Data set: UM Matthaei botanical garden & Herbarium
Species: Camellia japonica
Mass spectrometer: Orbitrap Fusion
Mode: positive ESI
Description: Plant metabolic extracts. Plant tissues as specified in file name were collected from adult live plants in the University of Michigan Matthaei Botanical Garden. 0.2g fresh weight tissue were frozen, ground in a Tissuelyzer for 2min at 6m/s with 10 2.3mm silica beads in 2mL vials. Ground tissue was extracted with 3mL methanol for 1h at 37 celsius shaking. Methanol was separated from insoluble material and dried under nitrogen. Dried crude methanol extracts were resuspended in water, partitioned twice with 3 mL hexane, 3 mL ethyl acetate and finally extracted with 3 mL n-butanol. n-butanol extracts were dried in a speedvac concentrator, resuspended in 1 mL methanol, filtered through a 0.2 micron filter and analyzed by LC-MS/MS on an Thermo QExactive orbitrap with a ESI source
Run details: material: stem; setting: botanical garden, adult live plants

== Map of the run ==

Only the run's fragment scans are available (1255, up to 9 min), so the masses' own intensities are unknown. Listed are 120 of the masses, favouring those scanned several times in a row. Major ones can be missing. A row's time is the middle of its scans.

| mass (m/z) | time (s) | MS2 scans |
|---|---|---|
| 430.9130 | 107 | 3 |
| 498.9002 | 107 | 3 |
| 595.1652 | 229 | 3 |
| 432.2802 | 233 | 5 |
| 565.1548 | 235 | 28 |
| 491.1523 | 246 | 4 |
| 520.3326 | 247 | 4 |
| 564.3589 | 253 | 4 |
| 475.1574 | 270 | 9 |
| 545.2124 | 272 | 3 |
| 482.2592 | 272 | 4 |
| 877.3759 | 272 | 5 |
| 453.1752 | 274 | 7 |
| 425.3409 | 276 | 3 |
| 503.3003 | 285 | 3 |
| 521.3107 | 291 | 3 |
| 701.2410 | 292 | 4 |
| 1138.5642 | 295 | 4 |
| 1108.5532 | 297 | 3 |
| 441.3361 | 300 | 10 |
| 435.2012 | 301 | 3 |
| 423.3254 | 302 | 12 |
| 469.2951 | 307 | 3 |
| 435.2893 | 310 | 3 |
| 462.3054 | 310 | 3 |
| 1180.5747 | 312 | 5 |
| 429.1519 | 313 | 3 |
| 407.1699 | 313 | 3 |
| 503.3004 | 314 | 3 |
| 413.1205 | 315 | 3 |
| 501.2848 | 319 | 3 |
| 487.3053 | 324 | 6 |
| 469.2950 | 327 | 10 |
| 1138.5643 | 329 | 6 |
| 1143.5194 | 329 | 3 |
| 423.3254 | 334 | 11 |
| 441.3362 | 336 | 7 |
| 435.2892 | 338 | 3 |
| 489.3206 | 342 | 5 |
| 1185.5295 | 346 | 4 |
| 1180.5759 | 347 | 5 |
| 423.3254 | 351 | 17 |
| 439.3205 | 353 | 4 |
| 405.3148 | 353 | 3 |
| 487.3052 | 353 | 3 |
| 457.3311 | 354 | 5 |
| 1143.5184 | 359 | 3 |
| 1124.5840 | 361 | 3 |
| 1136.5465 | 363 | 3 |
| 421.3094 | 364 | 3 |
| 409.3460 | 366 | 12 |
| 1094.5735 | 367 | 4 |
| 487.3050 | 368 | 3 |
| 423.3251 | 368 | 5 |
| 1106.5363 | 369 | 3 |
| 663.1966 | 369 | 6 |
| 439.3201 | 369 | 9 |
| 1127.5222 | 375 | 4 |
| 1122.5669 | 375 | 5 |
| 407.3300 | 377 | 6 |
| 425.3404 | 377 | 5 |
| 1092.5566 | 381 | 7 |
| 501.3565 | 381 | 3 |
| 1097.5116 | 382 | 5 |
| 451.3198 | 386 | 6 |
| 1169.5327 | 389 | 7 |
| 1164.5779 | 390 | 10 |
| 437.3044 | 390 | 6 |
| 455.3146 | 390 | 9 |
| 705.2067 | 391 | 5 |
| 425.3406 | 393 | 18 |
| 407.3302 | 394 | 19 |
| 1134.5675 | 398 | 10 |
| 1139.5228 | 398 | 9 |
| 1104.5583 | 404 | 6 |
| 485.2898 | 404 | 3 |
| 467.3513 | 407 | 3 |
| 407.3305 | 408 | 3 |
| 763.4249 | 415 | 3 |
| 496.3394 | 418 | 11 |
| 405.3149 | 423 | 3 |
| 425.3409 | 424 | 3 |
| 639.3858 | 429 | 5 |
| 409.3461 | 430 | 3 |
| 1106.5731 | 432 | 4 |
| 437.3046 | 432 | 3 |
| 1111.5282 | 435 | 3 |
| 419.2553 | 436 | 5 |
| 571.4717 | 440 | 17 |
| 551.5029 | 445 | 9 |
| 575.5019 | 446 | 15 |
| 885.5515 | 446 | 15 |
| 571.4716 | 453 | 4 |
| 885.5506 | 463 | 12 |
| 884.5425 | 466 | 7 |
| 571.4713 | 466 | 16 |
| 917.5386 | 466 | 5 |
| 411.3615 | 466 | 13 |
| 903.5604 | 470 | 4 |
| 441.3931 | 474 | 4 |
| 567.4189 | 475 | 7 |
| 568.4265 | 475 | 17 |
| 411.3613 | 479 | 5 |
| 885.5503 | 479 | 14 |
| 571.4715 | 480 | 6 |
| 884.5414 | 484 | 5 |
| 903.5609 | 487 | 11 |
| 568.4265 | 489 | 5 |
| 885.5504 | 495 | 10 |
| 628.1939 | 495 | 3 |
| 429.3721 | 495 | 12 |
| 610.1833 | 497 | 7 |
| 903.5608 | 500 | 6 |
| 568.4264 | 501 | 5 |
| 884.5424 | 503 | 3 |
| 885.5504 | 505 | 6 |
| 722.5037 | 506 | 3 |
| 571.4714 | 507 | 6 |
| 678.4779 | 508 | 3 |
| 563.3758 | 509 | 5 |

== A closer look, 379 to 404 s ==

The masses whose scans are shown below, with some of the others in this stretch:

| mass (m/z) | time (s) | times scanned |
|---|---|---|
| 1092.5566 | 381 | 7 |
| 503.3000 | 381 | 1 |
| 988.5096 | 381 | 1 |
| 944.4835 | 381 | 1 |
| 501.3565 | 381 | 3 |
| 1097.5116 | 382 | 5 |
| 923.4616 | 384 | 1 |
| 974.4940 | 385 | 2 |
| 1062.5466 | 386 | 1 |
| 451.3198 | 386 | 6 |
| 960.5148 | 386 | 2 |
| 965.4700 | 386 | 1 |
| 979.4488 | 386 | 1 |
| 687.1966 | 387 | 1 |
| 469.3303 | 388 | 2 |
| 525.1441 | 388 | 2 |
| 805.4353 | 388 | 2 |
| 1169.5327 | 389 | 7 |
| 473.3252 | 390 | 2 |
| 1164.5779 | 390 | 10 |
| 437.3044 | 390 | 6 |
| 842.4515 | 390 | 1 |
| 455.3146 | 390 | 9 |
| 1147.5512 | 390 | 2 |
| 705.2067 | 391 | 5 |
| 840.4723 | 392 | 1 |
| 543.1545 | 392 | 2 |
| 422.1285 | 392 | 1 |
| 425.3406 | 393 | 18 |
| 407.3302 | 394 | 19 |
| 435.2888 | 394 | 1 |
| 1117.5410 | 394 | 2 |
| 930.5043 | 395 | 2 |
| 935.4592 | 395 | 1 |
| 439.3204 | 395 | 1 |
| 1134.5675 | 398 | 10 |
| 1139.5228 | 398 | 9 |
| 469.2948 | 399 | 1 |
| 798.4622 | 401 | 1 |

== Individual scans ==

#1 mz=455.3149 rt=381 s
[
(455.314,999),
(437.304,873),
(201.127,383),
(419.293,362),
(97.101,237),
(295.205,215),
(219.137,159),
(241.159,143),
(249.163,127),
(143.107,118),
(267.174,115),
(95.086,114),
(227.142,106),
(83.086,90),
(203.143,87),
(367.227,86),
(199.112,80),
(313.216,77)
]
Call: Ion formula C29H43O4+; adduct and structure open. Confidence 0.96.
Peak assignments:
  m/z 83.086 C6H11+
  m/z 95.086 C7H11+
  m/z 97.101 C7H13+
  m/z 143.107 C8H15O2+
  m/z 199.112 C14H15O+
  m/z 201.127 C14H17O+
  m/z 203.143 C14H19O+
  m/z 219.137 C14H19O2+
  m/z 227.142 C16H19O+
  m/z 241.159 C17H21O+
  m/z 267.174 C19H23O+
  m/z 295.205 C21H27O+
  m/z 313.216 C21H29O2+
  m/z 367.227 C24H31O3+
  m/z 419.293 C29H39O2+
  m/z 437.304 C29H41O3+
  m/z 455.314 precursor

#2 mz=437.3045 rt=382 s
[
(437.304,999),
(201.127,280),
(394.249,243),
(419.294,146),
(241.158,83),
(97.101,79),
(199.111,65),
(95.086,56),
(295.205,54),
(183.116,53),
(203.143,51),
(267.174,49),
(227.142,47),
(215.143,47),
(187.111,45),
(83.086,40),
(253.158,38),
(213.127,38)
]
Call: Ion formula C29H41O3+; adduct and structure open. Confidence 0.91.
Peak assignments:
  m/z 83.086 C6H11+
  m/z 95.086 C7H11+
  m/z 97.101 C7H13+
  m/z 183.116 C14H15+
  m/z 187.111 C13H15O+
  m/z 199.111 C14H15O+
  m/z 201.127 C14H17O+
  m/z 203.143 C14H19O+
  m/z 213.127 C15H17O+
  m/z 215.143 C15H19O+
  m/z 241.158 C17H21O+
  m/z 267.174 C19H23O+
  m/z 295.205 C21H27O+
  m/z 394.249 C26H34O3+•
  m/z 419.294 C29H39O2+
  m/z 437.304 precursor

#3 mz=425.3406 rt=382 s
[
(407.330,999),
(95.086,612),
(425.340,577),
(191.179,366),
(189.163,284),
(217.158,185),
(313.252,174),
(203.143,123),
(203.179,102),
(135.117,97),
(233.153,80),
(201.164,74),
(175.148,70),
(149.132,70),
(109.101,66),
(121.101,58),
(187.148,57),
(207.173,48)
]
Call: Ion formula C29H45O2+; adduct and structure open. Confidence 1.00.
Peak assignments:
  m/z 95.086 C7H11+
  m/z 109.101 C8H13+
  m/z 121.101 C9H13+
  m/z 135.117 C10H15+
  m/z 149.132 C11H17+
  m/z 175.148 C13H19+
  m/z 187.148 C14H19+
  m/z 189.163 C14H21+
  m/z 191.179 C14H23+
  m/z 201.164 C15H21+
  m/z 203.143 C14H19O+
  m/z 203.179 C15H23+
  m/z 217.158 C15H21O+
  m/z 233.153 C15H21O2+
  m/z 313.252 C22H33O+
  m/z 407.330 C29H43O+
  m/z 425.340 precursor

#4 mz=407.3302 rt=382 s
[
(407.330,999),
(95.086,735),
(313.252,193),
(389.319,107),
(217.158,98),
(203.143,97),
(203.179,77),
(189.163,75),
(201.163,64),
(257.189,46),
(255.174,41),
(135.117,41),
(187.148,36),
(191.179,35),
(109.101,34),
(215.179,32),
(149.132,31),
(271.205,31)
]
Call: Ion formula C29H43O+; adduct and structure open. Confidence 0.99.
Peak assignments:
  m/z 95.086 C7H11+
  m/z 109.101 C8H13+
  m/z 135.117 C10H15+
  m/z 149.132 C11H17+
  m/z 187.148 C14H19+
  m/z 189.163 C14H21+
  m/z 191.179 C14H23+
  m/z 201.163 C15H21+
  m/z 203.143 C14H19O+
  m/z 203.179 C15H23+
  m/z 215.179 C16H23+
  m/z 217.158 C15H21O+
  m/z 255.174 C18H23O+
  m/z 257.189 C18H25O+
  m/z 271.205 C19H27O+
  m/z 313.252 C22H33O+
  m/z 389.319 C29H41+
  m/z 407.330 precursor

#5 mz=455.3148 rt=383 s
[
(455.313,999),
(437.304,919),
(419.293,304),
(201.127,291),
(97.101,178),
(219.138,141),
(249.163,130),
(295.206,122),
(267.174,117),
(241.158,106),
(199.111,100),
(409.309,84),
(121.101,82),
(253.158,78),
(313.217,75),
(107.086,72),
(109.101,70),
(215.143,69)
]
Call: Ion formula C29H43O4+; adduct and structure open. Confidence 0.99.
Peak assignments:
  m/z 97.101 C7H13+
  m/z 107.086 C8H11+
  m/z 109.101 C8H13+
  m/z 121.101 C9H13+
  m/z 201.127 C14H17O+
  m/z 215.143 C15H19O+
  m/z 219.138 C14H19O2+
  m/z 249.163 C19H21+
  m/z 253.158 C18H21O+
  m/z 267.174 C19H23O+
  m/z 295.206 C21H27O+
  m/z 313.217 C21H29O2+
  m/z 409.309 C28H41O2+
  m/z 419.293 C29H39O2+
  m/z 437.304 C29H41O3+
  m/z 455.313 precursor

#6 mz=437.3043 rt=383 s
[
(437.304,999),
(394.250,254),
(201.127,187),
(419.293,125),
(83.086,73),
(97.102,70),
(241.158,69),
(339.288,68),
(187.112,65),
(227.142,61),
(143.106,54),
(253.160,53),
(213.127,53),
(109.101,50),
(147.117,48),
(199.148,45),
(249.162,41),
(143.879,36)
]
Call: Ion formula probably C29H41O3+. Confidence 0.81.
Peak assignments:
  m/z 83.086 C6H11+
  m/z 97.102 C7H13+
  m/z 109.101 C8H13+
  m/z 143.106 C8H15O2+
  m/z 147.117 C11H15+
  m/z 187.112 C13H15O+
  m/z 199.148 C15H19+
  m/z 201.127 C14H17O+
  m/z 213.127 C15H17O+
  m/z 241.158 C17H21O+
  m/z 253.160 C18H21O+
  m/z 394.250 C26H34O3+•
  m/z 419.293 C29H39O2+
  m/z 437.304 precursor

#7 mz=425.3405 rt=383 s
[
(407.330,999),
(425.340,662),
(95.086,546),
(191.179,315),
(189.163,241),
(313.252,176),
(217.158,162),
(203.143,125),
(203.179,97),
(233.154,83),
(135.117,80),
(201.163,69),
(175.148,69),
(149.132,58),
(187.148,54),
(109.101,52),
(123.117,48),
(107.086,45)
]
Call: Ion formula C29H45O2+; adduct and structure open. Confidence 1.00.
Peak assignments:
  m/z 95.086 C7H11+
  m/z 107.086 C8H11+
  m/z 109.101 C8H13+
  m/z 123.117 C9H15+
  m/z 135.117 C10H15+
  m/z 149.132 C11H17+
  m/z 175.148 C13H19+
  m/z 187.148 C14H19+
  m/z 189.163 C14H21+
  m/z 191.179 C14H23+
  m/z 201.163 C15H21+
  m/z 203.143 C14H19O+
  m/z 203.179 C15H23+
  m/z 217.158 C15H21O+
  m/z 233.154 C15H21O2+
  m/z 313.252 C22H33O+
  m/z 407.330 C29H43O+
  m/z 425.340 precursor

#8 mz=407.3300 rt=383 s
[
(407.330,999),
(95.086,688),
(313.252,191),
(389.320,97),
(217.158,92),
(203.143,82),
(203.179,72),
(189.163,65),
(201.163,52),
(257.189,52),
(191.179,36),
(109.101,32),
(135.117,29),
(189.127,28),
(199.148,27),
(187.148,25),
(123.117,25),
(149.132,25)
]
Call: Ion formula C29H43O+; adduct and structure open. Confidence 0.99.
Peak assignments:
  m/z 95.086 C7H11+
  m/z 109.101 C8H13+
  m/z 135.117 C10H15+
  m/z 189.127 C13H17O+
  m/z 189.163 C14H21+
  m/z 191.179 C14H23+
  m/z 201.163 C15H21+
  m/z 203.143 C14H19O+
  m/z 203.179 C15H23+
  m/z 217.158 C15H21O+
  m/z 257.189 C18H25O+
  m/z 313.252 C22H33O+
  m/z 389.320 C29H41+
  m/z 407.330 precursor

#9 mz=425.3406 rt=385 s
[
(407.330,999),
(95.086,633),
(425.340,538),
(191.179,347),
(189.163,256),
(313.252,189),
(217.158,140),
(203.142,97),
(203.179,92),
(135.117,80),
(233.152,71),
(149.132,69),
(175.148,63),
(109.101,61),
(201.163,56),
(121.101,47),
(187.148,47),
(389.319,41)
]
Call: Ion formula C29H45O2+; adduct and structure open. Confidence 1.00.
Peak assignments:
  m/z 95.086 C7H11+
  m/z 109.101 C8H13+
  m/z 121.101 C9H13+
  m/z 135.117 C10H15+
  m/z 149.132 C11H17+
  m/z 175.148 C13H19+
  m/z 187.148 C14H19+
  m/z 189.163 C14H21+
  m/z 191.179 C14H23+
  m/z 201.163 C15H21+
  m/z 203.142 C14H19O+
  m/z 203.179 C15H23+
  m/z 217.158 C15H21O+
  m/z 313.252 C22H33O+
  m/z 407.330 C29H43O+
  m/z 425.340 precursor

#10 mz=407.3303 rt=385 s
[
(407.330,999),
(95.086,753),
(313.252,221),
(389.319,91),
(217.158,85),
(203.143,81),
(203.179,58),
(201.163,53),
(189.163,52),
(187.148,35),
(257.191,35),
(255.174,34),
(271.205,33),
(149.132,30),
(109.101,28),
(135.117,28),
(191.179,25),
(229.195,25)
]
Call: Ion formula C29H43O+; adduct and structure open. Confidence 0.99.
Peak assignments:
  m/z 95.086 C7H11+
  m/z 187.148 C14H19+
  m/z 189.163 C14H21+
  m/z 201.163 C15H21+
  m/z 203.143 C14H19O+
  m/z 203.179 C15H23+
  m/z 217.158 C15H21O+
  m/z 255.174 C18H23O+
  m/z 257.191 C18H25O+
  m/z 271.205 C19H27O+
  m/z 313.252 C22H33O+
  m/z 389.319 C29H41+
  m/z 407.330 precursor

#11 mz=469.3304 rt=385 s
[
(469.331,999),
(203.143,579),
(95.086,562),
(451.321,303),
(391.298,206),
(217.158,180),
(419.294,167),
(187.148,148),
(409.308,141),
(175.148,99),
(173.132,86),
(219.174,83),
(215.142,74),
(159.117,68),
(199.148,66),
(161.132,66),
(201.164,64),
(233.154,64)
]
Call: Ion formula C30H45O4+; adduct and structure open. Possibly formed in the source. Confidence 1.00.
Peak assignments:
  m/z 95.086 C7H11+
  m/z 159.117 C12H15+
  m/z 161.132 C12H17+
  m/z 173.132 C13H17+
  m/z 175.148 C13H19+
  m/z 187.148 C14H19+
  m/z 199.148 C15H19+
  m/z 201.164 C15H21+
  m/z 203.143 C14H19O+
  m/z 215.142 C15H19O+
  m/z 217.158 C15H21O+
  m/z 219.174 C15H23O+
  m/z 233.154 C15H21O2+
  m/z 391.298 C28H39O+
  m/z 419.294 C29H39O2+
  m/z 451.321 C30H43O3+
  m/z 469.331 precursor

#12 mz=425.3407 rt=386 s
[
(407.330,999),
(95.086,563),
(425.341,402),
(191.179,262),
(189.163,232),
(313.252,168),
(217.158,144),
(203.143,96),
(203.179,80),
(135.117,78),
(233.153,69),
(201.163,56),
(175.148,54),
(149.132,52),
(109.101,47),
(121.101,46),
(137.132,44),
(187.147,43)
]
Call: Ion formula C29H45O2+; adduct and structure open. Confidence 1.00.
Peak assignments:
  m/z 95.086 C7H11+
  m/z 109.101 C8H13+
  m/z 121.101 C9H13+
  m/z 135.117 C10H15+
  m/z 137.132 C10H17+
  m/z 149.132 C11H17+
  m/z 175.148 C13H19+
  m/z 187.147 C14H19+
  m/z 189.163 C14H21+
  m/z 191.179 C14H23+
  m/z 201.163 C15H21+
  m/z 203.143 C14H19O+
  m/z 203.179 C15H23+
  m/z 217.158 C15H21O+
  m/z 233.153 C15H21O2+
  m/z 313.252 C22H33O+
  m/z 407.330 C29H43O+
  m/z 425.341 precursor

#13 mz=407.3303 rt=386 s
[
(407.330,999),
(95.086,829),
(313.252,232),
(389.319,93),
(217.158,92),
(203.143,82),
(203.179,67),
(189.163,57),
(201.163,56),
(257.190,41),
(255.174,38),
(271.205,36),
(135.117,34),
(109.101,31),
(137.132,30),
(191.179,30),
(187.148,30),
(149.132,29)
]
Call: Ion formula C29H43O+; adduct and structure open. Confidence 0.99.
Peak assignments:
  m/z 95.086 C7H11+
  m/z 135.117 C10H15+
  m/z 189.163 C14H21+
  m/z 201.163 C15H21+
  m/z 203.143 C14H19O+
  m/z 203.179 C15H23+
  m/z 217.158 C15H21O+
  m/z 255.174 C18H23O+
  m/z 257.190 C18H25O+
  m/z 271.205 C19H27O+
  m/z 313.252 C22H33O+
  m/z 389.319 C29H41+
  m/z 407.330 precursor

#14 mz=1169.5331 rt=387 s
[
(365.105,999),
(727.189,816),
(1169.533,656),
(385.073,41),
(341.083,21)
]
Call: C55H86NaO25+; most likely C55H86O25 as [M+Na]+. No structure assigned. Confidence 0.99. Class: Prenol lipids.
Peak assignments:
  m/z 365.105 C12H22NaO11+
  m/z 727.189 C26H40NaO22+
  m/z 1169.533 precursor
Ranked candidates for C55H86O25 [M+Na]+:
  Camellioside B, CC(=O)OC1C(CO)OC(OC2C(OC3CCC4(C)C(CCC5(C)C4CC=C4C6CC(C)(C)CCC6(O)C(=O)CC45C)C3(C)C)OC(C(=O)O)C(O)C2OC2OC(CO)C(O)C(O)C2OC2OC(CO)C(O)C(O)C2O)C(O)C1O 0.45
  Camellidin I, CC(=O)OC12CC(C)(C)CCC1C(=O)CC1(C)C2=CCC2C3(C)CCC(OC4OC(C(=O)O)C(OC5OC(CO)C(O)C(O)C5OC5OC(CO)C(O)C(O)C5O)C(O)C4OC4OC(CO)C(O)C(O)C4O)C(C)(C)C3CCC21C 0.09
  CC(=O)OC12CC(C)(C)CCC1C(=O)CC1(C)C2=CCC2C3(C)CCC(OC4OC(C(=O)O)C(O)C(OC5OC(CO)C(O)C(O)C5OC5OC(CO)C(O)C(O)C5O)C4OC4OC(CO)C(O)C(O)C4O)C(C)(C)C3CCC21C 0.05
  CC(=O)OC12CC(C)(C)CCC1C(=O)CC1(C)C2=CCC2C3(C)CCC(OC4OC(C(=O)O)C(OC5OC(CO)C(OC6OC(CO)C(O)C(O)C6O)C(O)C5O)C(O)C4OC4OC(CO)C(O)C(O)C4O)C(C)(C)C3CCC21C 0.03
  other 0.38

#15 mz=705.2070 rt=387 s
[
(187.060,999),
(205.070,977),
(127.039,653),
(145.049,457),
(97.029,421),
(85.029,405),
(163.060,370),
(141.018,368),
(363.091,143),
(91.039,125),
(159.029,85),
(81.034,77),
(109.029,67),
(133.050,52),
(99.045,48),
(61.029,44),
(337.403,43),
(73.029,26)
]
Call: Ion formula C26H41O22+; adduct and structure open. Confidence 0.96. Class: Organooxygen compounds.
Peak assignments:
  m/z 61.029 C2H5O2+
  m/z 81.034 C5H5O+
  m/z 85.029 C4H5O2+
  m/z 91.039 C3H7O3+
  m/z 97.029 C5H5O2+
  m/z 99.045 C5H7O2+
  m/z 109.029 C6H5O2+
  m/z 127.039 C6H7O3+
  m/z 133.050 C5H9O4+
  m/z 141.018 C6H5O4+
  m/z 145.049 C6H9O4+
  m/z 159.029 C6H7O5+
  m/z 163.060 C6H11O5+
  m/z 187.060 C8H11O5+
  m/z 205.070 C8H13O6+
  m/z 363.091 C14H19O11+

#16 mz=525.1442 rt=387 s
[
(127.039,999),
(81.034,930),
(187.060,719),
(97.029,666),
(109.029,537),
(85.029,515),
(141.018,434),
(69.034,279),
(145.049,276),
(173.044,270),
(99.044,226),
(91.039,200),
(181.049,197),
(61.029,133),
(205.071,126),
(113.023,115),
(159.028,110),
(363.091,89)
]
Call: Ion formula probably C20H29O16+. Confidence 0.76.
Peak assignments:
  m/z 61.029 C2H5O2+
  m/z 69.034 C4H5O+
  m/z 81.034 C5H5O+
  m/z 85.029 C4H5O2+
  m/z 91.039 C3H7O3+
  m/z 97.029 C5H5O2+
  m/z 99.044 C5H7O2+
  m/z 109.029 C6H5O2+
  m/z 113.023 C5H5O3+
  m/z 127.039 C6H7O3+
  m/z 141.018 C6H5O4+
  m/z 145.049 C6H9O4+
  m/z 159.028 C6H7O5+
  m/z 173.044 C7H9O5+
  m/z 181.049 C9H9O4+
  m/z 187.060 C8H11O5+
  m/z 205.071 C8H13O6+
  m/z 363.091 C14H19O11+

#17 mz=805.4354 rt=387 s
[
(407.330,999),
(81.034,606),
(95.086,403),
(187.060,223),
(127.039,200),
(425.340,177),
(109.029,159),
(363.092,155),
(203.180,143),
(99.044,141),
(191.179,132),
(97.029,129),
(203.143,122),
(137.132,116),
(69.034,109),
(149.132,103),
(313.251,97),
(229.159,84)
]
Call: Small ions: 149.132 C11H17+, 137.132 C10H17+, 109.029 C6H5O2+, 99.044 C5H7O2+, 97.029 C5H5O2+, 95.086 C7H11+, 81.034 C5H5O+, 69.034 C4H5O+. Formula: undetermined. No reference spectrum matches.

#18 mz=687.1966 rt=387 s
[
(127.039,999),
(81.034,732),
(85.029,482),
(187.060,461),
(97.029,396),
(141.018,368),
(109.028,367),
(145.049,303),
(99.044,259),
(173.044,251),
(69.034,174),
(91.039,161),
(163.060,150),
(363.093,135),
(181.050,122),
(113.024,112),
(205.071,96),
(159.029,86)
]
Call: Ion formula probably C26H39O21+. Confidence 0.76.
Peak assignments:
  m/z 69.034 C4H5O+
  m/z 81.034 C5H5O+
  m/z 85.029 C4H5O2+
  m/z 91.039 C3H7O3+
  m/z 97.029 C5H5O2+
  m/z 99.044 C5H7O2+
  m/z 109.028 C6H5O2+
  m/z 113.024 C5H5O3+
  m/z 127.039 C6H7O3+
  m/z 141.018 C6H5O4+
  m/z 145.049 C6H9O4+
  m/z 159.029 C6H7O5+
  m/z 163.060 C6H11O5+
  m/z 173.044 C7H9O5+
  m/z 181.050 C9H9O4+
  m/z 187.060 C8H11O5+
  m/z 205.071 C8H13O6+
  m/z 363.093 C14H19O11+

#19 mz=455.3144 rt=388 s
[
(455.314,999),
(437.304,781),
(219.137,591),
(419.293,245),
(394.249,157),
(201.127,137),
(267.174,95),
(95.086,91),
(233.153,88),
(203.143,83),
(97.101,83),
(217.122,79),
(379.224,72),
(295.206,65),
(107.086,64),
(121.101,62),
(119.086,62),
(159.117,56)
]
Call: Ion formula probably C29H43O4+. Confidence 0.88.
Peak assignments:
  m/z 95.086 C7H11+
  m/z 97.101 C7H13+
  m/z 107.086 C8H11+
  m/z 119.086 C9H11+
  m/z 121.101 C9H13+
  m/z 159.117 C12H15+
  m/z 201.127 C14H17O+
  m/z 203.143 C14H19O+
  m/z 217.122 C14H17O2+
  m/z 219.137 C14H19O2+
  m/z 233.153 C15H21O2+
  m/z 267.174 C19H23O+
  m/z 295.206 C21H27O+
  m/z 394.249 C26H34O3+•
  m/z 419.293 C29H39O2+
  m/z 437.304 C29H41O3+
  m/z 455.314 precursor

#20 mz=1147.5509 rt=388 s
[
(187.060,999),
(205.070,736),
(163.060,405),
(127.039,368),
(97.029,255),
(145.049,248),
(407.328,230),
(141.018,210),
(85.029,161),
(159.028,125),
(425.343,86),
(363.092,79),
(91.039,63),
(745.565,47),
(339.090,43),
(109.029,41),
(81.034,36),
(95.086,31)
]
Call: Elutes with scan 14, and the two masses fit one molecule, C55H86O25, as [M+Na]+ there and [M+H]+ here. [M+H]+ of C55H86O25; a weak lead is Camellioside B, CC(=O)OC1C(CO)OC(OC2C(OC3CCC4(C)C(CCC5(C)C4CC=C4C6CC(C)(C)CCC6(O)C(=O)CC45C)C3(C)C)OC(C(=O)O)C(O)C2OC2OC(CO)C(O)C(O)C2OC2OC(CO)C(O)C(O)C2O)C(O)C1O or something close to it. Confidence 0.52. Class: Prenol lipids.
Peak assignments:
  m/z 85.029 C4H5O2+
  m/z 91.039 C3H7O3+
  m/z 97.029 C5H5O2+
  m/z 109.029 C6H5O2+
  m/z 127.039 C6H7O3+
  m/z 141.018 C6H5O4+
  m/z 145.049 C6H9O4+
  m/z 159.028 C6H7O5+
  m/z 163.060 C6H11O5+
  m/z 187.060 C8H11O5+
  m/z 205.070 C8H13O6+
  m/z 363.092 C14H19O11+
  m/z 425.343 C29H45O2+
  m/z 745.565 C45H77O8+
Ranked candidates for C55H86O25 [M+H]+:
  Camellioside B, CC(=O)OC1C(CO)OC(OC2C(OC3CCC4(C)C(CCC5(C)C4CC=C4C6CC(C)(C)CCC6(O)C(=O)CC45C)C3(C)C)OC(C(=O)O)C(O)C2OC2OC(CO)C(O)C(O)C2OC2OC(CO)C(O)C(O)C2O)C(O)C1O 0.10
  other 0.90

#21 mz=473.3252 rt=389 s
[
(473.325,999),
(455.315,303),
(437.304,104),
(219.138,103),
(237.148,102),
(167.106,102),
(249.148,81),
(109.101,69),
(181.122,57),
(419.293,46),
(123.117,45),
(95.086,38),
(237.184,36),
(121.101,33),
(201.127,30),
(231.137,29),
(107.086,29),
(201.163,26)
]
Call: Ion formula probably C29H45O5+. Confidence 0.88.
Peak assignments:
  m/z 95.086 C7H11+
  m/z 107.086 C8H11+
  m/z 109.101 C8H13+
  m/z 121.101 C9H13+
  m/z 123.117 C9H15+
  m/z 167.106 C10H15O2+
  m/z 181.122 C11H17O2+
  m/z 201.127 C14H17O+
  m/z 201.163 C15H21+
  m/z 219.138 C14H19O2+
  m/z 231.137 C15H19O2+
  m/z 237.148 C14H21O3+
  m/z 249.148 C15H21O3+
  m/z 437.304 C29H41O3+
  m/z 455.315 C29H43O4+
  m/z 473.325 precursor
Ranked candidates for C29H44O5 [M+H]+:
  CC(=CCCC(C)C1CCC2(C)C3CCC45OCC3(C(=O)CC12C)C4CCC(O)C5C)C(=O)O 0.15
  other 0.85

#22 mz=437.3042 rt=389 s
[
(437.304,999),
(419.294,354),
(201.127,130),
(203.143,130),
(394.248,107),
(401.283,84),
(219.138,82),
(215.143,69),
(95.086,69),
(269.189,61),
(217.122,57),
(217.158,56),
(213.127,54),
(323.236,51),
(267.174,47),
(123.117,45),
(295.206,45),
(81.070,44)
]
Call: Ion formula C29H41O3+; adduct and structure open. Confidence 0.96.
Peak assignments:
  m/z 81.070 C6H9+
  m/z 95.086 C7H11+
  m/z 123.117 C9H15+
  m/z 201.127 C14H17O+
  m/z 203.143 C14H19O+
  m/z 213.127 C15H17O+
  m/z 215.143 C15H19O+
  m/z 217.122 C14H17O2+
  m/z 217.158 C15H21O+
  m/z 219.138 C14H19O2+
  m/z 267.174 C19H23O+
  m/z 269.189 C19H25O+
  m/z 295.206 C21H27O+
  m/z 323.236 C23H31O+
  m/z 401.283 C29H37O+
  m/z 419.294 C29H39O2+
  m/z 437.304 precursor

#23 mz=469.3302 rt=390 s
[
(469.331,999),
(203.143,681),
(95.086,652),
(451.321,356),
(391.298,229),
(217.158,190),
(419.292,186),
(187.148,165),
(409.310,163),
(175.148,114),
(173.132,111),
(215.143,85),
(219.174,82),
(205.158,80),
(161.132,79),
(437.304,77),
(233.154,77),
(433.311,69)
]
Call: Ion formula C30H45O4+; adduct and structure open. Confidence 1.00.
Peak assignments:
  m/z 95.086 C7H11+
  m/z 173.132 C13H17+
  m/z 175.148 C13H19+
  m/z 187.148 C14H19+
  m/z 203.143 C14H19O+
  m/z 205.158 C14H21O+
  m/z 215.143 C15H19O+
  m/z 217.158 C15H21O+
  m/z 219.174 C15H23O+
  m/z 233.154 C15H21O2+
  m/z 391.298 C28H39O+
  m/z 409.310 C28H41O2+
  m/z 433.311 C30H41O2+
  m/z 437.304 C29H41O3+
  m/z 451.321 C30H43O3+
  m/z 469.331 precursor

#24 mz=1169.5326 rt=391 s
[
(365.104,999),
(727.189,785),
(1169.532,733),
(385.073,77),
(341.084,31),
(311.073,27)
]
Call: Elutes with scan 20, and the two masses fit one molecule, C55H86O25, as [M+H]+ there and [M+Na]+ here. The ion is then C55H86NaO25+.
Peak assignments:
  m/z 365.104 C12H22NaO11+
  m/z 727.189 C26H40NaO22+
  m/z 1169.532 precursor
Ranked candidates for C55H86O25 [M+Na]+:
  Camellioside B, CC(=O)OC1C(CO)OC(OC2C(OC3CCC4(C)C(CCC5(C)C4CC=C4C6CC(C)(C)CCC6(O)C(=O)CC45C)C3(C)C)OC(C(=O)O)C(O)C2OC2OC(CO)C(O)C(O)C2OC2OC(CO)C(O)C(O)C2O)C(O)C1O 0.45
  Camellidin I, CC(=O)OC12CC(C)(C)CCC1C(=O)CC1(C)C2=CCC2C3(C)CCC(OC4OC(C(=O)O)C(OC5OC(CO)C(O)C(O)C5OC5OC(CO)C(O)C(O)C5O)C(O)C4OC4OC(CO)C(O)C(O)C4O)C(C)(C)C3CCC21C 0.09
  CC(=O)OC12CC(C)(C)CCC1C(=O)CC1(C)C2=CCC2C3(C)CCC(OC4OC(C(=O)O)C(O)C(OC5OC(CO)C(O)C(O)C5OC5OC(CO)C(O)C(O)C5O)C4OC4OC(CO)C(O)C(O)C4O)C(C)(C)C3CCC21C 0.05
  CC(=O)OC12CC(C)(C)CCC1C(=O)CC1(C)C2=CCC2C3(C)CCC(OC4OC(C(=O)O)C(OC5OC(CO)C(OC6OC(CO)C(O)C(O)C6O)C(O)C5O)C(O)C4OC4OC(CO)C(O)C(O)C4O)C(C)(C)C3CCC21C 0.03
  other 0.38

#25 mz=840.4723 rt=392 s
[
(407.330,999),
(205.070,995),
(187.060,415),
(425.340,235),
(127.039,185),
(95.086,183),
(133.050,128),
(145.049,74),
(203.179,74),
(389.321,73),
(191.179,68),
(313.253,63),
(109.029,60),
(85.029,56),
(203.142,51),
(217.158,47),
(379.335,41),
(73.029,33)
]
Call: C43H70NO15+; most likely C43H66O15 as [M+NH4]+. No structure assigned. Confidence 0.99.
Peak assignments:
  m/z 85.029 C4H5O2+
  m/z 95.086 C7H11+
  m/z 109.029 C6H5O2+
  m/z 127.039 C6H7O3+
  m/z 133.050 C5H9O4+
  m/z 145.049 C6H9O4+
  m/z 187.060 C8H11O5+
  m/z 191.179 C14H23+
  m/z 203.179 C15H23+
  m/z 205.070 C8H13O6+
  m/z 313.253 C22H33O+
  m/z 379.335 C28H43+
  m/z 389.321 C29H41+
  m/z 407.330 C29H43O+
  m/z 425.340 C29H45O2+

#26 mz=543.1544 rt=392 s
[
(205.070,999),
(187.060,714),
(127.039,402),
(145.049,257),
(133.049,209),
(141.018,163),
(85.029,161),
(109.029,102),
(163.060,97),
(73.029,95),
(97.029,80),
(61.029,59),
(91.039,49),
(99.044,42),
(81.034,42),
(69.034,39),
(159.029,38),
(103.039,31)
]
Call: Ion formula C20H31O17+; adduct and structure open. Confidence 0.98. Class: Organooxygen compounds.
Peak assignments:
  m/z 61.029 C2H5O2+
  m/z 73.029 C3H5O2+
  m/z 81.034 C5H5O+
  m/z 85.029 C4H5O2+
  m/z 91.039 C3H7O3+
  m/z 97.029 C5H5O2+
  m/z 99.044 C5H7O2+
  m/z 109.029 C6H5O2+
  m/z 127.039 C6H7O3+
  m/z 133.049 C5H9O4+
  m/z 141.018 C6H5O4+
  m/z 145.049 C6H9O4+
  m/z 163.060 C6H11O5+
  m/z 187.060 C8H11O5+
  m/z 205.070 C8H13O6+

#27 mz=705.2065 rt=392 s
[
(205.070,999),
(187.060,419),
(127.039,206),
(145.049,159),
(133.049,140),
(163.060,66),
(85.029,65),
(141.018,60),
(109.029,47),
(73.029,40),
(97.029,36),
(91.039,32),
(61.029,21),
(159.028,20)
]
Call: Ion formula C26H41O22+; adduct and structure open. Confidence 0.96.
Peak assignments:
  m/z 85.029 C4H5O2+
  m/z 109.029 C6H5O2+
  m/z 127.039 C6H7O3+
  m/z 133.049 C5H9O4+
  m/z 141.018 C6H5O4+
  m/z 145.049 C6H9O4+
  m/z 163.060 C6H11O5+
  m/z 187.060 C8H11O5+
  m/z 205.070 C8H13O6+

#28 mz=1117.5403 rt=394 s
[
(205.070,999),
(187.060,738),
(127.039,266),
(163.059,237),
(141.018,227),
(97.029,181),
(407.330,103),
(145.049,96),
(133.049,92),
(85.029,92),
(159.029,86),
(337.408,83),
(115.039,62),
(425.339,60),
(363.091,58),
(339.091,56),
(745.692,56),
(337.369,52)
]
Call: Ion formula C54H85O24+; adduct and structure open. Confidence 0.98.
Peak assignments:
  m/z 85.029 C4H5O2+
  m/z 97.029 C5H5O2+
  m/z 115.039 C5H7O3+
  m/z 127.039 C6H7O3+
  m/z 133.049 C5H9O4+
  m/z 141.018 C6H5O4+
  m/z 145.049 C6H9O4+
  m/z 159.029 C6H7O5+
  m/z 187.060 C8H11O5+
  m/z 205.070 C8H13O6+
  m/z 339.091 C12H19O11+
  m/z 363.091 C14H19O11+
  m/z 407.330 C29H43O+

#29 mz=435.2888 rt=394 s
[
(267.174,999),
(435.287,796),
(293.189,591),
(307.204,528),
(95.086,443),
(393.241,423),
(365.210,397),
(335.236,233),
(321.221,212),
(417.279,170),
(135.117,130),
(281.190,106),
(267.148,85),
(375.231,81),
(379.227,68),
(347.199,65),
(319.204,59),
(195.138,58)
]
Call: Losses from the precursor: H2O to 417.279, C3H6 to 393.241. Small ions: 135.117 C10H15+, 95.086 C7H11+. Ranked ion formulas (unconfirmed): C21H43N2O5S+, score 0.31. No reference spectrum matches.

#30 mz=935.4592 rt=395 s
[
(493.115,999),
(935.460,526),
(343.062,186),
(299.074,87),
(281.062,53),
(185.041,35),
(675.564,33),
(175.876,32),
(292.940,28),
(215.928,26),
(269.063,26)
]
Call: Ion formula probably C46H72NaO18+. Confidence 0.73.
Peak assignments:
  m/z 281.062 C11H14NaO7+
  m/z 299.074 C11H16NaO8+
  m/z 343.062 C21H11O5+
  m/z 935.460 precursor

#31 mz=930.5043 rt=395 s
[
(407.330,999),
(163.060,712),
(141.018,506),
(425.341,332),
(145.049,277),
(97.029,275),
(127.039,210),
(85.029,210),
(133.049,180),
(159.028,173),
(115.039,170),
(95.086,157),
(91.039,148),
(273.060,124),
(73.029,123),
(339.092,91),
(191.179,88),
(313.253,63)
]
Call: C46H76NO18+; most likely C46H72O18 as [M+NH4]+. No structure assigned. Confidence 1.00.
Peak assignments:
  m/z 73.029 C3H5O2+
  m/z 85.029 C4H5O2+
  m/z 91.039 C3H7O3+
  m/z 95.086 C7H11+
  m/z 97.029 C5H5O2+
  m/z 115.039 C5H7O3+
  m/z 127.039 C6H7O3+
  m/z 133.049 C5H9O4+
  m/z 141.018 C6H5O4+
  m/z 145.049 C6H9O4+
  m/z 159.028 C6H7O5+
  m/z 163.060 C6H11O5+
  m/z 191.179 C14H23+
  m/z 273.060 C11H13O8+
  m/z 313.253 C22H33O+
  m/z 339.092 C12H19O11+
  m/z 407.330 C29H43O+
  m/z 425.341 C29H45O2+

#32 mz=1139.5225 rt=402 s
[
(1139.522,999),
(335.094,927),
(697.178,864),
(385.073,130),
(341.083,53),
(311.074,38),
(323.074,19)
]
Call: [M+Na]+ of C54H84O24; a weak lead is CC(=O)OC1C(CO)OC(OC2C(OC3CCC4(C)C(CCC5(C)C4CC=C4C6CC(C)(C)CCC6(O)C(=O)CC45C)C3(C)C)OC(C(=O)O)C(O)C2OC2OC(CO)C(O)C(O)C2OC2OCC(O)C(O)C2O)C(O)C1O or something close to it. Confidence 0.50.
Peak assignments:
  m/z 311.074 C12H16NaO8+
  m/z 335.094 C11H20NaO10+
  m/z 341.083 C13H18NaO9+
  m/z 385.073 C14H18NaO11+
  m/z 697.178 C25H38NaO21+
  m/z 1139.522 precursor
Ranked candidates for C54H84O24 [M+Na]+:
  CC(=O)OC1C(CO)OC(OC2C(OC3CCC4(C)C(CCC5(C)C4CC=C4C6CC(C)(C)CCC6(O)C(=O)CC45C)C3(C)C)OC(C(=O)O)C(O)C2OC2OC(CO)C(O)C(O)C2OC2OCC(O)C(O)C2O)C(O)C1O 0.10
  other 0.90

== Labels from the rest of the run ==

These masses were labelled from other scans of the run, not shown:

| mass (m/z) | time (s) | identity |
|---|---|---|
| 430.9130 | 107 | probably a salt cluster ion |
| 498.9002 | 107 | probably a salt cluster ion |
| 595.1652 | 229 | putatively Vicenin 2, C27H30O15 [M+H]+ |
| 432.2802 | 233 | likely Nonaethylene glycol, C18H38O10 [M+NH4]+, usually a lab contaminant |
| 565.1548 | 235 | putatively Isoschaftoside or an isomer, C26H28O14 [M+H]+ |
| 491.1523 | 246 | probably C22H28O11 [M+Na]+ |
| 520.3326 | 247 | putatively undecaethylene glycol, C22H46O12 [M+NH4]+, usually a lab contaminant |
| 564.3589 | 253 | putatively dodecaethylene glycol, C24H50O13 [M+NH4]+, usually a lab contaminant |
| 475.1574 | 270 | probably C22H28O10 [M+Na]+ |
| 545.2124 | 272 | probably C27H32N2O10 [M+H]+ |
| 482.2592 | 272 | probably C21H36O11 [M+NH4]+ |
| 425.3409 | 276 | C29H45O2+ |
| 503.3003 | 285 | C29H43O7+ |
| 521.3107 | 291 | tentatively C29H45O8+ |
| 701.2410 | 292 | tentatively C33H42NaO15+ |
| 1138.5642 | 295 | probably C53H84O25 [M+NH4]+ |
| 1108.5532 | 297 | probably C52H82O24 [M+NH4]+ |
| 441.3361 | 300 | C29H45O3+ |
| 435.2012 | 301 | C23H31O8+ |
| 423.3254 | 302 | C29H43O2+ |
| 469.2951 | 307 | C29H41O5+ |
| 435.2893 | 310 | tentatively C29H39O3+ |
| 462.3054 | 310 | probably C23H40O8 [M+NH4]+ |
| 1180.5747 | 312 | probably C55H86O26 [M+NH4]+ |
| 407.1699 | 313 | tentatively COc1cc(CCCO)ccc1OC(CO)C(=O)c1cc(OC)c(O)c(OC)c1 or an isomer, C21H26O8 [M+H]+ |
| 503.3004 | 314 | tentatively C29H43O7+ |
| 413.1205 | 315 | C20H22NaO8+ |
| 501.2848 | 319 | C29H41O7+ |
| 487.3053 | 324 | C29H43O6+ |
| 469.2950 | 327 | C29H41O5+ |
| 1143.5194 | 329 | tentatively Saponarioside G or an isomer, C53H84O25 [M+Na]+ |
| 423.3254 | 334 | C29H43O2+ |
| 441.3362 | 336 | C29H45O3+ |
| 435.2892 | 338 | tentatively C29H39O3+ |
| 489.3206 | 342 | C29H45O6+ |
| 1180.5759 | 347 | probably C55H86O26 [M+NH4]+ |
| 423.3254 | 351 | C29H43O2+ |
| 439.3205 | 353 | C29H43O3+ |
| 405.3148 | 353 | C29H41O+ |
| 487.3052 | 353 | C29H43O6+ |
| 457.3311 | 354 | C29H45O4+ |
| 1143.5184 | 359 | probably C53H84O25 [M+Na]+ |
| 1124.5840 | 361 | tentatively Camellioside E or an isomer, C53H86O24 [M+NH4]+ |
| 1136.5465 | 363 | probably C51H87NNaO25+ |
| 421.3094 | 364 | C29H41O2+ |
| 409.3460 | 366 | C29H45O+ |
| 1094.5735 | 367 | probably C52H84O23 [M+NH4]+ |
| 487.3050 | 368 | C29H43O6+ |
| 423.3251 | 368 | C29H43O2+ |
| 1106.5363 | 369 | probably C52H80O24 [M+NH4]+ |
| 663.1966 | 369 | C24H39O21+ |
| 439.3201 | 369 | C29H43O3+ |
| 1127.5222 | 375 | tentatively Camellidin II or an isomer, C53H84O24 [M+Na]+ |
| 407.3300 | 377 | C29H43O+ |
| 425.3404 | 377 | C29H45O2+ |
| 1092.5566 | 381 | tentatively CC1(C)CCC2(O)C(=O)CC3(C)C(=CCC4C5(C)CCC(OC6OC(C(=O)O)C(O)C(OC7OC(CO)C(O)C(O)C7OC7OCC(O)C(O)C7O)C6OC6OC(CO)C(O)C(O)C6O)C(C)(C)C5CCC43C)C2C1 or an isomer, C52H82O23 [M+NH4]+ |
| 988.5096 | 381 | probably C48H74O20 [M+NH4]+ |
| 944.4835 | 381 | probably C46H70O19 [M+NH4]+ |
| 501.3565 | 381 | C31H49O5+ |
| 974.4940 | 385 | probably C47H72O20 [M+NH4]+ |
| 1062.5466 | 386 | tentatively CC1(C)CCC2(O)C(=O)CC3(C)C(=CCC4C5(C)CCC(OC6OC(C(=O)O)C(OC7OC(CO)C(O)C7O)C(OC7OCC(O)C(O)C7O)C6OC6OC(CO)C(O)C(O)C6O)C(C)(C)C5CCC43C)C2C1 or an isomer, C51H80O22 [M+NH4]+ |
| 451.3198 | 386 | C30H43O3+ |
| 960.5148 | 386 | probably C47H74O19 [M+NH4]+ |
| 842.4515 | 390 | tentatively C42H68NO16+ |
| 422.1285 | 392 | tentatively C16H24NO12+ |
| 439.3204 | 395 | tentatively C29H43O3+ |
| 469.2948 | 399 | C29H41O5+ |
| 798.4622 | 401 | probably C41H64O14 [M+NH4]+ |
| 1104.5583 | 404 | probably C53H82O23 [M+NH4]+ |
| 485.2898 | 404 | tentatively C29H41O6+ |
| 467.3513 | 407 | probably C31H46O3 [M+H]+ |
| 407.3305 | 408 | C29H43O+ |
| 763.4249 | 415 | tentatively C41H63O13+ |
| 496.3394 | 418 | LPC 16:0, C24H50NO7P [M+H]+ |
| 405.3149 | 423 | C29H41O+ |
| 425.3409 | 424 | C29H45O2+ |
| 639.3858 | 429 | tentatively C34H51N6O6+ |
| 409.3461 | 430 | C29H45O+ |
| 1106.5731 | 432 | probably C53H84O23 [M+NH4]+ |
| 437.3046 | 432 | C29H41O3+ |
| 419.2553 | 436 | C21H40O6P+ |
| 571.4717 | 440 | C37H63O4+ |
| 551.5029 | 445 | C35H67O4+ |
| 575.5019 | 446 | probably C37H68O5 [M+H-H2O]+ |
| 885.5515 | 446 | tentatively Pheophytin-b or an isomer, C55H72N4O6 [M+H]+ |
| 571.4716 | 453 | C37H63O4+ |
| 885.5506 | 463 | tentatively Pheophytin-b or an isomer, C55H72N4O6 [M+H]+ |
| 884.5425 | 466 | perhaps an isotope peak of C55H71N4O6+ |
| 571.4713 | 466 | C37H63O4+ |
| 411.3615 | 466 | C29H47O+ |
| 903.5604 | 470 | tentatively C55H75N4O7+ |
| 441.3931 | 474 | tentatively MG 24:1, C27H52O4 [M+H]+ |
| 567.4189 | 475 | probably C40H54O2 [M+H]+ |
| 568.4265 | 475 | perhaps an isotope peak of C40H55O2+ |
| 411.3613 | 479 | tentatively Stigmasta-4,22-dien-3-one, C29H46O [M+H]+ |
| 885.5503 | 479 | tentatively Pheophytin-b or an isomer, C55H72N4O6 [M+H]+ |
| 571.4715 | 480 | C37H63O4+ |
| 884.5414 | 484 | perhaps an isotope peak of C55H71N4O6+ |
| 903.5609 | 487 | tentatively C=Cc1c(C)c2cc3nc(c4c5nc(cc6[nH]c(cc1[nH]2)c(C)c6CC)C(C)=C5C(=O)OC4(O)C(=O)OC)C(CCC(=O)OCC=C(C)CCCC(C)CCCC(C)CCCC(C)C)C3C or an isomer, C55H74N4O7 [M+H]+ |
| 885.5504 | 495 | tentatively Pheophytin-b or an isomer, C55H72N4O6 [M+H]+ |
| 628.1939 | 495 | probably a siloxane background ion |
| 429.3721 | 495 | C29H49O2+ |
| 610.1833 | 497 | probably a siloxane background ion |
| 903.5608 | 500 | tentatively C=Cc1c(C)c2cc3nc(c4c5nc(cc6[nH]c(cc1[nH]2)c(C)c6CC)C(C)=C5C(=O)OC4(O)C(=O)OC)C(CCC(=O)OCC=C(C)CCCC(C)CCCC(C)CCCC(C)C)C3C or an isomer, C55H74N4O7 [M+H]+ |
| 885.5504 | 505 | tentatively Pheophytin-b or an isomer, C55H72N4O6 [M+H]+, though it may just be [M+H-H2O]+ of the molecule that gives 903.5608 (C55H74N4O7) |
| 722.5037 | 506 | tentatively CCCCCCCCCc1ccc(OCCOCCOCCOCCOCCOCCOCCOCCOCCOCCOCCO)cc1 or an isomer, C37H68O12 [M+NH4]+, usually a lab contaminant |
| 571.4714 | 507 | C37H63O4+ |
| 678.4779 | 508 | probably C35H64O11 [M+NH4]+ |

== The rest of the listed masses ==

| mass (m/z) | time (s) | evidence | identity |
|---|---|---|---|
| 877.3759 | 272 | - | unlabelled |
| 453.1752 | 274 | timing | probably [M+H]+ of the molecule that gives 475.1574 (C22H28O10) |
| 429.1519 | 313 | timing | probably [M+Na]+ of the molecule that gives 407.1699 (C21H26O8) |
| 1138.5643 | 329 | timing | probably [M+NH4]+ of the molecule that gives 1143.5194 (tentatively Saponarioside G or an isomer) |
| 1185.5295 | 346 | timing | probably [M+Na]+ of the molecule that gives 1180.5759 (C55H86O26) |
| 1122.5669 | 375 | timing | probably [M+NH4]+ of the molecule that gives 1127.5222 (tentatively Camellidin II or an isomer) |
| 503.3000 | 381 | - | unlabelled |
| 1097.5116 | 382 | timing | probably [M+Na]+ of the molecule that gives 1092.5566 (C52H82O23) |
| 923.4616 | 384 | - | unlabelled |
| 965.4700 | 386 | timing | probably [M+Na]+ of the molecule that gives 960.5148 (C47H74O19) |
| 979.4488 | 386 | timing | probably [M+Na]+ of the molecule that gives 974.4940 (C47H72O20) |
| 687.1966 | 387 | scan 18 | tentatively C26H39O21+ |
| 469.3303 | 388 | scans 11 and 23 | C30H45O4+ |
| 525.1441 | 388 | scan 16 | tentatively C20H29O16+ |
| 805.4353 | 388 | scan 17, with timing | probably [M+H-H2O]+ of the molecule that gives 840.4723 (C43H66O15) |
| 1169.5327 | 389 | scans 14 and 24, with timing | probably [M+Na]+ of the molecule that gives 1147.5512 (tentatively Camellioside B or an isomer) |
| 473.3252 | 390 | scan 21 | tentatively C29H45O5+ |
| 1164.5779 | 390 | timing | probably [M+NH4]+ of the molecule that gives 1147.5512 (tentatively Camellioside B or an isomer) |
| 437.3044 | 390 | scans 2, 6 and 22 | C29H41O3+ |
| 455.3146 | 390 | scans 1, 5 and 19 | C29H43O4+ |
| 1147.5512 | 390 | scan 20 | tentatively Camellioside B or an isomer, C55H86O25 [M+H]+ |
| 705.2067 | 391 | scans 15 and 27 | C26H41O22+ |
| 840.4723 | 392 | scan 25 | probably C43H66O15 [M+NH4]+ |
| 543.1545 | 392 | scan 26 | C20H31O17+ |
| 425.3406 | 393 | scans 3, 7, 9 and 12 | C29H45O2+ |
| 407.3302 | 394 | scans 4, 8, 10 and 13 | C29H43O+ |
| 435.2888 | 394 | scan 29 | unlabelled |
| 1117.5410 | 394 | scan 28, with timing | probably [M+H]+ of the molecule that gives 1139.5228 (C54H84O24) |
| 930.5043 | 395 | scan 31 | probably C46H72O18 [M+NH4]+ |
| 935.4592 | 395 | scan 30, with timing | probably [M+Na]+ of the molecule that gives 930.5043 (C46H72O18) |
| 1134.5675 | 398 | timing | probably [M+NH4]+ of the molecule that gives 1139.5228 (C54H84O24) |
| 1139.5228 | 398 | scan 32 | tentatively CC(=O)OC1C(CO)OC(OC2C(OC3CCC4(C)C(CCC5(C)C4CC=C4C6CC(C)(C)CCC6(O)C(=O)CC45C)C3(C)C)OC(C(=O)O)C(O)C2OC2OC(CO)C(O)C(O)C2OC2OCC(O)C(O)C2O)C(O)C1O or an isomer, C54H84O24 [M+Na]+ |
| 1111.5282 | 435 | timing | probably [M+Na]+ of the molecule that gives 1106.5731 (C53H84O23) |
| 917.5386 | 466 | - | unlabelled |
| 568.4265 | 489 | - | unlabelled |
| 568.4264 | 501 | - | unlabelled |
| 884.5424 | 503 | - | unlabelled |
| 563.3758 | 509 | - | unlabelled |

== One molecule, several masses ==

- At 270 s, 2 masses probably come from one molecule, C22H28O10: 475.1574 [M+Na]+ and 453.1752 [M+H]+.
- At 313 s, 2 masses probably come from one molecule, tentatively COc1cc(CCCO)ccc1OC(CO)C(=O)c1cc(OC)c(O)c(OC)c1 or an isomer (C21H26O8): 407.1699 [M+H]+ and 429.1519 [M+Na]+.
- At 329 s, 2 masses probably come from one molecule, tentatively Saponarioside G or an isomer (C53H84O25): 1143.5194 [M+Na]+ and 1138.5643 [M+NH4]+.
- At 347 s, 2 masses probably come from one molecule, C55H86O26: 1180.5759 [M+NH4]+ and 1185.5295 [M+Na]+.
- At 375 s, 2 masses probably come from one molecule, tentatively Camellidin II or an isomer (C53H84O24): 1127.5222 [M+Na]+ and 1122.5669 [M+NH4]+.
- At 381 s, 2 masses probably come from one molecule, tentatively CC1(C)CCC2(O)C(=O)CC3(C)C(=CCC4C5(C)CCC(OC6OC(C(=O)O)C(O)C(OC7OC(CO)C(O)C(O)C7OC7OCC(O)C(O)C7O)C6OC6OC(CO)C(O)C(O)C6O)C(C)(C)C5CCC43C)C2C1 or an isomer (C52H82O23): 1092.5566 [M+NH4]+ and 1097.5116 [M+Na]+.
- At 385 s, 2 masses probably come from one molecule, C47H72O20: 974.4940 [M+NH4]+ and 979.4488 [M+Na]+.
- At 386 s, 2 masses probably come from one molecule, C47H74O19: 960.5148 [M+NH4]+ and 965.4700 [M+Na]+.
- At 390 s, 3 masses probably come from one molecule, tentatively Camellioside B or an isomer (C55H86O25): 1147.5512 [M+H]+, 1169.5327 [M+Na]+ and 1164.5779 [M+NH4]+.
- At 392 s, 2 masses probably come from one molecule, C43H66O15: 840.4723 [M+NH4]+ and 805.4353 [M+H-H2O]+.
- At 395 s, 2 masses probably come from one molecule, C46H72O18: 930.5043 [M+NH4]+ and 935.4592 [M+Na]+.
- At 398 s, 3 masses probably come from one molecule, tentatively CC(=O)OC1C(CO)OC(OC2C(OC3CCC4(C)C(CCC5(C)C4CC=C4C6CC(C)(C)CCC6(O)C(=O)CC45C)C3(C)C)OC(C(=O)O)C(O)C2OC2OC(CO)C(O)C(O)C2OC2OCC(O)C(O)C2O)C(O)C1O or an isomer (C54H84O24): 1139.5228 [M+Na]+, 1117.5410 [M+H]+ and 1134.5675 [M+NH4]+.
- At 432 s, 2 masses probably come from one molecule, C53H84O23: 1106.5731 [M+NH4]+ and 1111.5282 [M+Na]+.